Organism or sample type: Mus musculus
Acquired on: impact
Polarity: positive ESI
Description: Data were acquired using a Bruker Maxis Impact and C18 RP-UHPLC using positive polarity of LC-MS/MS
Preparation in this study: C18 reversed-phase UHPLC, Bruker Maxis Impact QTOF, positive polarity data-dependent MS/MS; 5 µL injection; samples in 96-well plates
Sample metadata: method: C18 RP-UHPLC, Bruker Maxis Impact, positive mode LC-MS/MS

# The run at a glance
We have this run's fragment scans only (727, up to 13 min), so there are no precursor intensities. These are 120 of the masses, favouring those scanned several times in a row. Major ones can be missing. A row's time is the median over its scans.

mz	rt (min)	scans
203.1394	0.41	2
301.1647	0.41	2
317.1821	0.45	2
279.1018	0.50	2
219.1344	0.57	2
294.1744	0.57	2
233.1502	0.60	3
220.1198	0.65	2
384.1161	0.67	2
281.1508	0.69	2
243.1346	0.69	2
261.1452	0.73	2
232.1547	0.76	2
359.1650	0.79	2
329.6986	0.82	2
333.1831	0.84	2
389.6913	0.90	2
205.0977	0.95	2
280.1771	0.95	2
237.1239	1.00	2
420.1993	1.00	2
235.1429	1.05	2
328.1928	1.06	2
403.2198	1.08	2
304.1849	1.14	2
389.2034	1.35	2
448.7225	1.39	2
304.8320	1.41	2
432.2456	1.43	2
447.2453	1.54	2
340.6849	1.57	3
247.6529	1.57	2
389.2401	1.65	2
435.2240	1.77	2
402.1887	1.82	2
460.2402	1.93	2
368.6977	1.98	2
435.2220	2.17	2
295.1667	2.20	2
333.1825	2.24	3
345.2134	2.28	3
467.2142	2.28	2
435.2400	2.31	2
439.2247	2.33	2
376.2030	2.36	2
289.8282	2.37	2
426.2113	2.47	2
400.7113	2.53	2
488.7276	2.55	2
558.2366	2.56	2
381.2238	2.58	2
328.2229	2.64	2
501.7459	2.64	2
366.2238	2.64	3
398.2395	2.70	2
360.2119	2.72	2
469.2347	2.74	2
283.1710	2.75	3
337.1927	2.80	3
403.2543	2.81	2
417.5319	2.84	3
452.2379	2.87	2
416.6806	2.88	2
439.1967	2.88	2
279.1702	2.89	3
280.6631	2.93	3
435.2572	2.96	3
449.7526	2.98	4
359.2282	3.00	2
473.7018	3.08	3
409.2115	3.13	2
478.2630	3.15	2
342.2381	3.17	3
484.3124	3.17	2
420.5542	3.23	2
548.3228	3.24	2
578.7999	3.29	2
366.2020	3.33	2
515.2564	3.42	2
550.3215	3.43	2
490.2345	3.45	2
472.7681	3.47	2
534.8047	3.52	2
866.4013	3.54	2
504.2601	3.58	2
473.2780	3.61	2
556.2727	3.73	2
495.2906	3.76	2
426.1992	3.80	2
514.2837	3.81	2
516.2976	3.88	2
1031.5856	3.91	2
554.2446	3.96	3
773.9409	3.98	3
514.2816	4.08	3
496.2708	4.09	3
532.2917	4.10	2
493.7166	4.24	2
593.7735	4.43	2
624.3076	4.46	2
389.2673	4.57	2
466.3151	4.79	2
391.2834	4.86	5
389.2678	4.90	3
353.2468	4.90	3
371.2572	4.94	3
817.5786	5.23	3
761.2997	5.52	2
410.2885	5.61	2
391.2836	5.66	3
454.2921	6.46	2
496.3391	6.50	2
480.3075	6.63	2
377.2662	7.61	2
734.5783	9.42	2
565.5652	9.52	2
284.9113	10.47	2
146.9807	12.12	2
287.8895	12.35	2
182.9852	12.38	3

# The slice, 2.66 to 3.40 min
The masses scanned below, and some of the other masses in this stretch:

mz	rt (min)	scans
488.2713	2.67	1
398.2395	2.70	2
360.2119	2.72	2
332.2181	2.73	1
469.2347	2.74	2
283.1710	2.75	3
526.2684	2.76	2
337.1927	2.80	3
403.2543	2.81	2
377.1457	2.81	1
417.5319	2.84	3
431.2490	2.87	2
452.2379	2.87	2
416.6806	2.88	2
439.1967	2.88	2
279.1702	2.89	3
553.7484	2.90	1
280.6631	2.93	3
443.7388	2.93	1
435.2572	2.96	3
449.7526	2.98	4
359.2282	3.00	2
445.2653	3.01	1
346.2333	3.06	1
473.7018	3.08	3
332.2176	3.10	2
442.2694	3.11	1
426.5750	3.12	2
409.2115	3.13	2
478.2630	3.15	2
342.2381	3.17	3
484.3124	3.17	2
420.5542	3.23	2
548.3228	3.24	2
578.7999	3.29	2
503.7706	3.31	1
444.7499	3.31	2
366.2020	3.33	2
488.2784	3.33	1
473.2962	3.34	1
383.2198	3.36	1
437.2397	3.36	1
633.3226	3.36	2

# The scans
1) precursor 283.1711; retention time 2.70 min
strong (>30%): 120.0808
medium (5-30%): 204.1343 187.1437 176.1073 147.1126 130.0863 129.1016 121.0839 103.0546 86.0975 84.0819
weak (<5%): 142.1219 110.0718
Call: By mass alone: 103.0546 C8H7+. No confident formula. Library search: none.

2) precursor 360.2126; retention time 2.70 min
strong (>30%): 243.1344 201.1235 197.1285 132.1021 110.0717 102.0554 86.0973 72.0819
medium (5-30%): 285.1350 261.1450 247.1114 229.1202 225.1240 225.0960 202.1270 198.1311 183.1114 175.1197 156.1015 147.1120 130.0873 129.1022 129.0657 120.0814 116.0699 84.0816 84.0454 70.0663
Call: C16H30N3O6+; most likely C16H29N3O6 as [M+H]+. No structure assigned. Confidence 0.99.
Possible structures for C16H29N3O6 [M+H]+ (probability): 0.11 Val-Glu-Leu, CC(C)CC(NC(=O)C(CCC(=O)O)NC(=O)C(N)C(C)C)C(=O)O; 0.06 Glu-Leu-Val, CC(C)CC(NC(=O)C(N)CCC(=O)O)C(=O)NC(C(=O)O)C(C)C; 0.06 Val-Glu-Ile, CCC(C)C(NC(=O)C(CCC(=O)O)NC(=O)C(N)C(C)C)C(=O)O; 0.04 Glu-Val-Leu, CC(C)CC(NC(=O)C(NC(=O)C(N)CCC(=O)O)C(C)C)C(=O)O; 0.03 Glu-Ile-Val, CCC(C)C(NC(=O)C(N)CCC(=O)O)C(=O)NC(C(=O)O)C(C)C; 0.70 not listed
Assigned peaks: 261.1450 = C11H21N2O5+; 243.1344 = C11H19N2O4+; 229.1202 = C13H15N3O+•; 225.1240 = C11H17N2O3+; 201.1235 = C9H17N2O3+; 197.1285 = C10H17N2O2+; 183.1114 = C9H15N2O2+; 156.1015 = C8H14NO2+; 132.1021 = C6H14NO2+; 129.0657 = C5H9N2O2+; 116.0699 = C5H10NO2+; 110.0717 = C5H8N3+; 102.0554 = C4H8NO2+; 86.0973 = C5H12N+; 84.0816 = C5H10N+; 84.0454 = C4H6NO+; 72.0819 = C4H10N+

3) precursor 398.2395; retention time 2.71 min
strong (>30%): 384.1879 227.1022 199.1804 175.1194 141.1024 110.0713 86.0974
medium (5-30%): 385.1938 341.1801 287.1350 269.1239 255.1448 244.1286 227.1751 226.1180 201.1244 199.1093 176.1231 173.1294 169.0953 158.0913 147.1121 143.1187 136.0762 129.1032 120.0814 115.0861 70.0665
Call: By mass alone: 143.1187 C7H15N2O+, 115.0861 C5H11N2O+, 86.0974 C5H12N+. Possible markers: 86.0974 (leucine or isoleucine immonium). No confident formula. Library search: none.

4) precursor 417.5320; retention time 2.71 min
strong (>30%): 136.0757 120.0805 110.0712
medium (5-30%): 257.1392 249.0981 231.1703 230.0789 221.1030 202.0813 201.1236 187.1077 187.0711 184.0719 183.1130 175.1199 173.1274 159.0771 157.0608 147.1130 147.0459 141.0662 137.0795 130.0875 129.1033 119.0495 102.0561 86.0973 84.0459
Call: By mass alone: 86.0973 C5H12N+. No confident formula. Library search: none.

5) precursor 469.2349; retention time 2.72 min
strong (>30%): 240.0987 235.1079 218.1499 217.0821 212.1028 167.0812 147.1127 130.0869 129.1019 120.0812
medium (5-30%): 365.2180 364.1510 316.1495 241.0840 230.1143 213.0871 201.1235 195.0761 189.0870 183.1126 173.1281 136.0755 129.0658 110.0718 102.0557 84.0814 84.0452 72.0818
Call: By mass alone: 130.0869 C6H12NO2+, 102.0557 C4H8NO2+, 84.0814 C5H10N+, 84.0452 C4H6NO+, 72.0818 C4H10N+. Possible markers: 84.0452 (glutamate or glutamine fragment). No confident formula. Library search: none.

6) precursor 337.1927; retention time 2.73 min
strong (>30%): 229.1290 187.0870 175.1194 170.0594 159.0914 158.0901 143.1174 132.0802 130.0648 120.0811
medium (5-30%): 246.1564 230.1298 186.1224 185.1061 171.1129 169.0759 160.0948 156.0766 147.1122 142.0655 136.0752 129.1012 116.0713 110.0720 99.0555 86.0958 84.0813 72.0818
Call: By mass alone: 159.0914 C10H11N2+, 142.0655 C10H8N+, 132.0802 C9H10N+, 130.0648 C9H8N+, 116.0713 C5H10NO2+, 99.0555 C4H7N2O+, 86.0958 C5H12N+, 84.0813 C5H10N+, 72.0818 C4H10N+. Possible markers: 159.0914 (tryptophan immonium), 130.0648 (indole methylene). No confident formula. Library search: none.

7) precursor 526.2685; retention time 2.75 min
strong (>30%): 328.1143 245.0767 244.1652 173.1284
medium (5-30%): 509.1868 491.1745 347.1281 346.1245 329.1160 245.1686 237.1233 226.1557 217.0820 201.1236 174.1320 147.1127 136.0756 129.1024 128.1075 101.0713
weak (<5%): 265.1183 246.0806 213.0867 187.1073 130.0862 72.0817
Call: By mass alone: 128.1075 C7H14NO+, 101.0713 C4H9N2O+. No confident formula. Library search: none.

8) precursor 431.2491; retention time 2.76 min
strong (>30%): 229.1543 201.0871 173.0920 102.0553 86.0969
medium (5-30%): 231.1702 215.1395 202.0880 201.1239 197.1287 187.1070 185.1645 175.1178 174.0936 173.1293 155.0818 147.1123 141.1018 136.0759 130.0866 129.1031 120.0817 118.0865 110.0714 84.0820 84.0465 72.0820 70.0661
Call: C19H35N4O7+; most likely C19H34N4O7 as [M+H]+. No structure assigned. This scan alone may not settle the call. Confidence 0.91.
Assigned peaks: 231.1702 = C11H23N2O3+; 229.1543 = C11H21N2O3+; 215.1395 = C10H19N2O3+; 201.1239 = C9H17N2O3+; 201.0871 = C8H13N2O4+; 197.1287 = C10H17N2O2+; 187.1070 = C8H15N2O3+; 185.1645 = C10H21N2O+; 175.1178 = C6H15N4O2+; 173.1293 = C8H17N2O2+; 173.0920 = C7H13N2O3+; 155.0818 = C7H11N2O2+; 141.1018 = C7H13N2O+; 130.0866 = C6H12NO2+; 118.0865 = C5H12NO2+; 110.0714 = C5H8N3+; 102.0553 = C4H8NO2+; 86.0969 = C5H12N+; 70.0661 = C4H8N+

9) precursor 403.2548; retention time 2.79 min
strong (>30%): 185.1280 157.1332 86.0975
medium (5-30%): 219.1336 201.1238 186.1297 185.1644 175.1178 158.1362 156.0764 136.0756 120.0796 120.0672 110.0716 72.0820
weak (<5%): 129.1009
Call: C18H35N4O6+; most likely C18H34N4O6 as [M+H]+. No structure assigned. Confidence 0.94.
Assigned peaks: 219.1336 = C9H19N2O4+; 201.1238 = C9H17N2O3+; 185.1644 = C10H21N2O+; 185.1280 = C9H17N2O2+; 175.1178 = C6H15N4O2+; 157.1332 = C8H17N2O+; 156.0764 = C6H10N3O2+; 110.0716 = C5H8N3+; 86.0975 = C5H12N+

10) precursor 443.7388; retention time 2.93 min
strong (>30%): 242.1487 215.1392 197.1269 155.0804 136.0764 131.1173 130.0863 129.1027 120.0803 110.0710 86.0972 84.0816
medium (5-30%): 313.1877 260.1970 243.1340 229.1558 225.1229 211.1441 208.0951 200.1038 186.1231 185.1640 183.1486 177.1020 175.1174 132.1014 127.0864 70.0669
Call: By mass alone: 86.0972 C5H12N+, 84.0816 C5H10N+. Possible markers: 86.0972 (leucine or isoleucine immonium), 84.0816 (lysine or pipecolate immonium). No confident formula. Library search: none.

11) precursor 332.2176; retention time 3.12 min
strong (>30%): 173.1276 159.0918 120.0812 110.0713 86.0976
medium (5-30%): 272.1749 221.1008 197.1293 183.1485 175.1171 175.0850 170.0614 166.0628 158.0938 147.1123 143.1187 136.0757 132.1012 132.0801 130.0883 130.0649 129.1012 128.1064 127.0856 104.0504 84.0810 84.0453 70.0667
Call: C15H30N3O5+; most likely C15H29N3O5 as [M+H]+. No structure assigned. Confidence 0.93.
Possible structures for C15H29N3O5 [M+H]+ (probability): 0.08 Ser-Leu-Leu, CC(C)CC(NC(=O)C(CC(C)C)NC(=O)C(N)CO)C(=O)O; 0.05 Ser-Leu-Ile, CCC(C)C(NC(=O)C(CC(C)C)NC(=O)C(N)CO)C(=O)O; 0.05 Ser-Ile-Ile, CCC(C)C(NC(=O)C(NC(=O)C(N)CO)C(C)CC)C(=O)O; 0.04 Ser-Ile-Leu, CCC(C)C(NC(=O)C(N)CO)C(=O)NC(CC(C)C)C(=O)O; 0.78 not listed
Assigned peaks: 197.1293 = C10H17N2O2+; 183.1485 = C10H19N2O+; 175.0850 = C10H11N2O+; 173.1276 = C8H17N2O2+; 166.0628 = C9H10O3+•; 159.0918 = C10H11N2+; 143.1187 = C7H15N2O+; 132.1012 = C6H14NO2+; 132.0801 = C9H10N+; 130.0649 = C9H8N+; 128.1064 = C7H14NO+; 127.0856 = C6H11N2O+; 110.0713 = C5H8N3+; 104.0504 = C7H6N+; 84.0810 = C5H10N+; 84.0453 = C4H6NO+

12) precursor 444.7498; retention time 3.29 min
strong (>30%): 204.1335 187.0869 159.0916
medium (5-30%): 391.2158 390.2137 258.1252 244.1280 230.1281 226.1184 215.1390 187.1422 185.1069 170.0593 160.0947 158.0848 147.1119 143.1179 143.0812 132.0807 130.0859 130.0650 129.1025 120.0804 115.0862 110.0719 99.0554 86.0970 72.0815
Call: By mass alone: 132.0807 C9H10N+, 130.0650 C9H8N+, 115.0862 C5H11N2O+, 99.0554 C4H7N2O+, 86.0970 C5H12N+, 72.0815 C4H10N+. Possible markers: 130.0650 (indole methylene), 86.0970 (leucine or isoleucine immonium). No confident formula. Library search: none.

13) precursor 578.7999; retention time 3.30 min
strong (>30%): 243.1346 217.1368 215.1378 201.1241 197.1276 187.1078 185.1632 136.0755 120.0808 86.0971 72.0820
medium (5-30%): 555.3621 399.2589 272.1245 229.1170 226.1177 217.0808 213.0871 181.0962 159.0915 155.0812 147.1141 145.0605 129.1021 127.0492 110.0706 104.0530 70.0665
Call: By mass alone: 86.0971 C5H12N+. Possible markers: 86.0971 (leucine or isoleucine immonium). No confident formula. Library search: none.

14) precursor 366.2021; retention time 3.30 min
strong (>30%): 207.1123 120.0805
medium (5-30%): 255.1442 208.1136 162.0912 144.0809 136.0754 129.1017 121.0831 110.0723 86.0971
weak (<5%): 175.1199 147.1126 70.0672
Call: C18H28N3O5+; most likely C18H27N3O5 as [M+H]+. No structure assigned. Confidence 0.96.
Possible structures for C18H27N3O5 [M+H]+ (probability): 0.23 Ser-Phe-Leu, CC(C)CC(NC(=O)C(Cc1ccccc1)NC(=O)C(N)CO)C(=O)O; 0.15 Ser-Phe-Ile, CCC(C)C(NC(=O)C(Cc1ccccc1)NC(=O)C(N)CO)C(=O)O; 0.62 not listed
Assigned peaks: 207.1123 = C11H15N2O2+; 162.0912 = C10H12NO+; 144.0809 = C10H10N+; 86.0971 = C5H12N+

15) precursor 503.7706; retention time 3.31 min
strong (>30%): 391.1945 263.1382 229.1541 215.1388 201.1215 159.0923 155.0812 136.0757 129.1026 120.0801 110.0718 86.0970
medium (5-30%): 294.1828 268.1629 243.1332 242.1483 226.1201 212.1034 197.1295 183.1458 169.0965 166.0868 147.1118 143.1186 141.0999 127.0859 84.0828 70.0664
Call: By mass alone: 143.1186 C7H15N2O+, 86.0970 C5H12N+. Possible markers: 86.0970 (leucine or isoleucine immonium). No confident formula. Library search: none.

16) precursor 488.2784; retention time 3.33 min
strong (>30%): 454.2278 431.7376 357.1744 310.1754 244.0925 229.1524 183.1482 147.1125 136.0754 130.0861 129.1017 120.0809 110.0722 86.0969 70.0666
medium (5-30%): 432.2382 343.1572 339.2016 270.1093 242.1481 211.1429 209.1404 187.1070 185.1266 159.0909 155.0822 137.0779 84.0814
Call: By mass alone: 159.0909 C10H11N2+, 86.0969 C5H12N+, 84.0814 C5H10N+. Possible markers: 159.0909 (tryptophan immonium), 86.0969 (leucine or isoleucine immonium), 84.0814 (lysine or pipecolate immonium). No confident formula. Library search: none.

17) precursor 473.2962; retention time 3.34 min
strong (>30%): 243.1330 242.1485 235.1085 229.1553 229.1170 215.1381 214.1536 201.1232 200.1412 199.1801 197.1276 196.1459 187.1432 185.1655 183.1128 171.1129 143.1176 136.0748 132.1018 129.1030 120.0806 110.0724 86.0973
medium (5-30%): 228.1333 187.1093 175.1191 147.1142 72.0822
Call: C22H41N4O7+; most likely C22H40N4O7 as [M+H]+. No structure assigned. Confidence 0.89.
Assigned peaks: 243.1330 = C11H19N2O4+; 242.1485 = C11H20N3O3+; 235.1085 = C12H15N2O3+; 229.1553 = C11H21N2O3+; 229.1170 = C10H17N2O4+; 228.1333 = C10H18N3O3+; 215.1381 = C10H19N2O3+; 214.1536 = C10H20N3O2+; 201.1232 = C9H17N2O3+; 199.1801 = C11H23N2O+; 197.1276 = C10H17N2O2+; 187.1432 = C9H19N2O2+; 187.1093 = C11H13N3+•; 185.1655 = C10H21N2O+; 183.1128 = C9H15N2O2+; 175.1191 = C6H15N4O2+; 171.1129 = C8H15N2O2+; 143.1176 = C7H15N2O+; 132.1018 = C6H14NO2+; 86.0973 = C5H12N+

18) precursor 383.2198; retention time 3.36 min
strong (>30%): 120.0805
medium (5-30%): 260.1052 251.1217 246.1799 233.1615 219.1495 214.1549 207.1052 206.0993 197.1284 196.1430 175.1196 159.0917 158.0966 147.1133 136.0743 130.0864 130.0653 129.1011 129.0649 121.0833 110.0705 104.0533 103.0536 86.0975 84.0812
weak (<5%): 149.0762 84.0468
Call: By mass alone: 158.0966 C11H12N+, 130.0653 C9H8N+, 110.0705 C5H8N3+, 103.0536 C8H7+, 86.0975 C5H12N+, 84.0812 C5H10N+. No confident formula. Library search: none.

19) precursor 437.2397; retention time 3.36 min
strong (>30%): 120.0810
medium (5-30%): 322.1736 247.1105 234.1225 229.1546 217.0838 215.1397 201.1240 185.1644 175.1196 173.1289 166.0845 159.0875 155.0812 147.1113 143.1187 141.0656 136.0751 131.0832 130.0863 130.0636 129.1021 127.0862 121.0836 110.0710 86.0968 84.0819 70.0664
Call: C21H33N4O6+; most likely C21H32N4O6 as [M+H]+. No structure assigned. This scan alone may not settle the call. Confidence 0.90.
Assigned peaks: 322.1736 = C16H24N3O4+; 247.1105 = C18H15O+; 234.1225 = C12H16N3O2+; 229.1546 = C11H21N2O3+; 215.1397 = C10H19N2O3+; 201.1240 = C9H17N2O3+; 185.1644 = C10H21N2O+; 175.1196 = C6H15N4O2+; 173.1289 = C8H17N2O2+; 159.0875 = C5H11N4O2+; 155.0812 = C7H11N2O2+; 143.1187 = C7H15N2O+; 141.0656 = C6H9N2O2+; 130.0863 = C6H12NO2+; 127.0862 = C6H11N2O+; 110.0710 = C5H8N3+; 86.0968 = C5H12N+

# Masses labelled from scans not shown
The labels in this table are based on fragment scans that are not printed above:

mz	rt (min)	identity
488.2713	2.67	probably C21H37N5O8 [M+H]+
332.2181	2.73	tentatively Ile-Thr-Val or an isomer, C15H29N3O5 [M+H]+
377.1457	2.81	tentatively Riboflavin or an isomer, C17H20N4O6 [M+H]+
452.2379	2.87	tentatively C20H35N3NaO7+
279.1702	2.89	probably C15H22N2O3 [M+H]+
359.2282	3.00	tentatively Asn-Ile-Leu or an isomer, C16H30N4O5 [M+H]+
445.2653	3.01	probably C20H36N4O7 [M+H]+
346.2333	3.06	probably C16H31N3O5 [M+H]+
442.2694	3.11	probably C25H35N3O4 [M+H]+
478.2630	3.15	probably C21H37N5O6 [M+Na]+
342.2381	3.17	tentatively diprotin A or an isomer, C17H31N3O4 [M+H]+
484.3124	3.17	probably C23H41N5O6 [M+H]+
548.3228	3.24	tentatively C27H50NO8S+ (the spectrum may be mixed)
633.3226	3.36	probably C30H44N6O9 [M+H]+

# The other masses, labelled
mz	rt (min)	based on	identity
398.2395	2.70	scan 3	unassigned
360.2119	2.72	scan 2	probably C16H29N3O6 [M+H]+
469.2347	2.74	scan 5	unassigned
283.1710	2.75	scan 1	unassigned
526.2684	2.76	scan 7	unassigned
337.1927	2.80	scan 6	unassigned
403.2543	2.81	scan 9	probably C18H34N4O6 [M+H]+
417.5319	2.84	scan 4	unassigned
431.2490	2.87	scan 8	probably C19H34N4O7 [M+H]+
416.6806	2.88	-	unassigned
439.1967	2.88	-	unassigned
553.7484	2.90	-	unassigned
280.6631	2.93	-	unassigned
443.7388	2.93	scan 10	unassigned
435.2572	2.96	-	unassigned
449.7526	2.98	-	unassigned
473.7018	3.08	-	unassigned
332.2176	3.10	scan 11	probably C15H29N3O5 [M+H]+
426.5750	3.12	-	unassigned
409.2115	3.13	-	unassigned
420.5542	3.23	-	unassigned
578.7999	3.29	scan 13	unassigned
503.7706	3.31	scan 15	unassigned
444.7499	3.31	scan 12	unassigned
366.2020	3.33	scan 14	probably C18H27N3O5 [M+H]+
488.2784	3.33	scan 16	unassigned
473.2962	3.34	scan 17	probably C22H40N4O7 [M+H]+
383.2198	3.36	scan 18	unassigned
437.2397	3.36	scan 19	probably C21H32N4O6 [M+H]+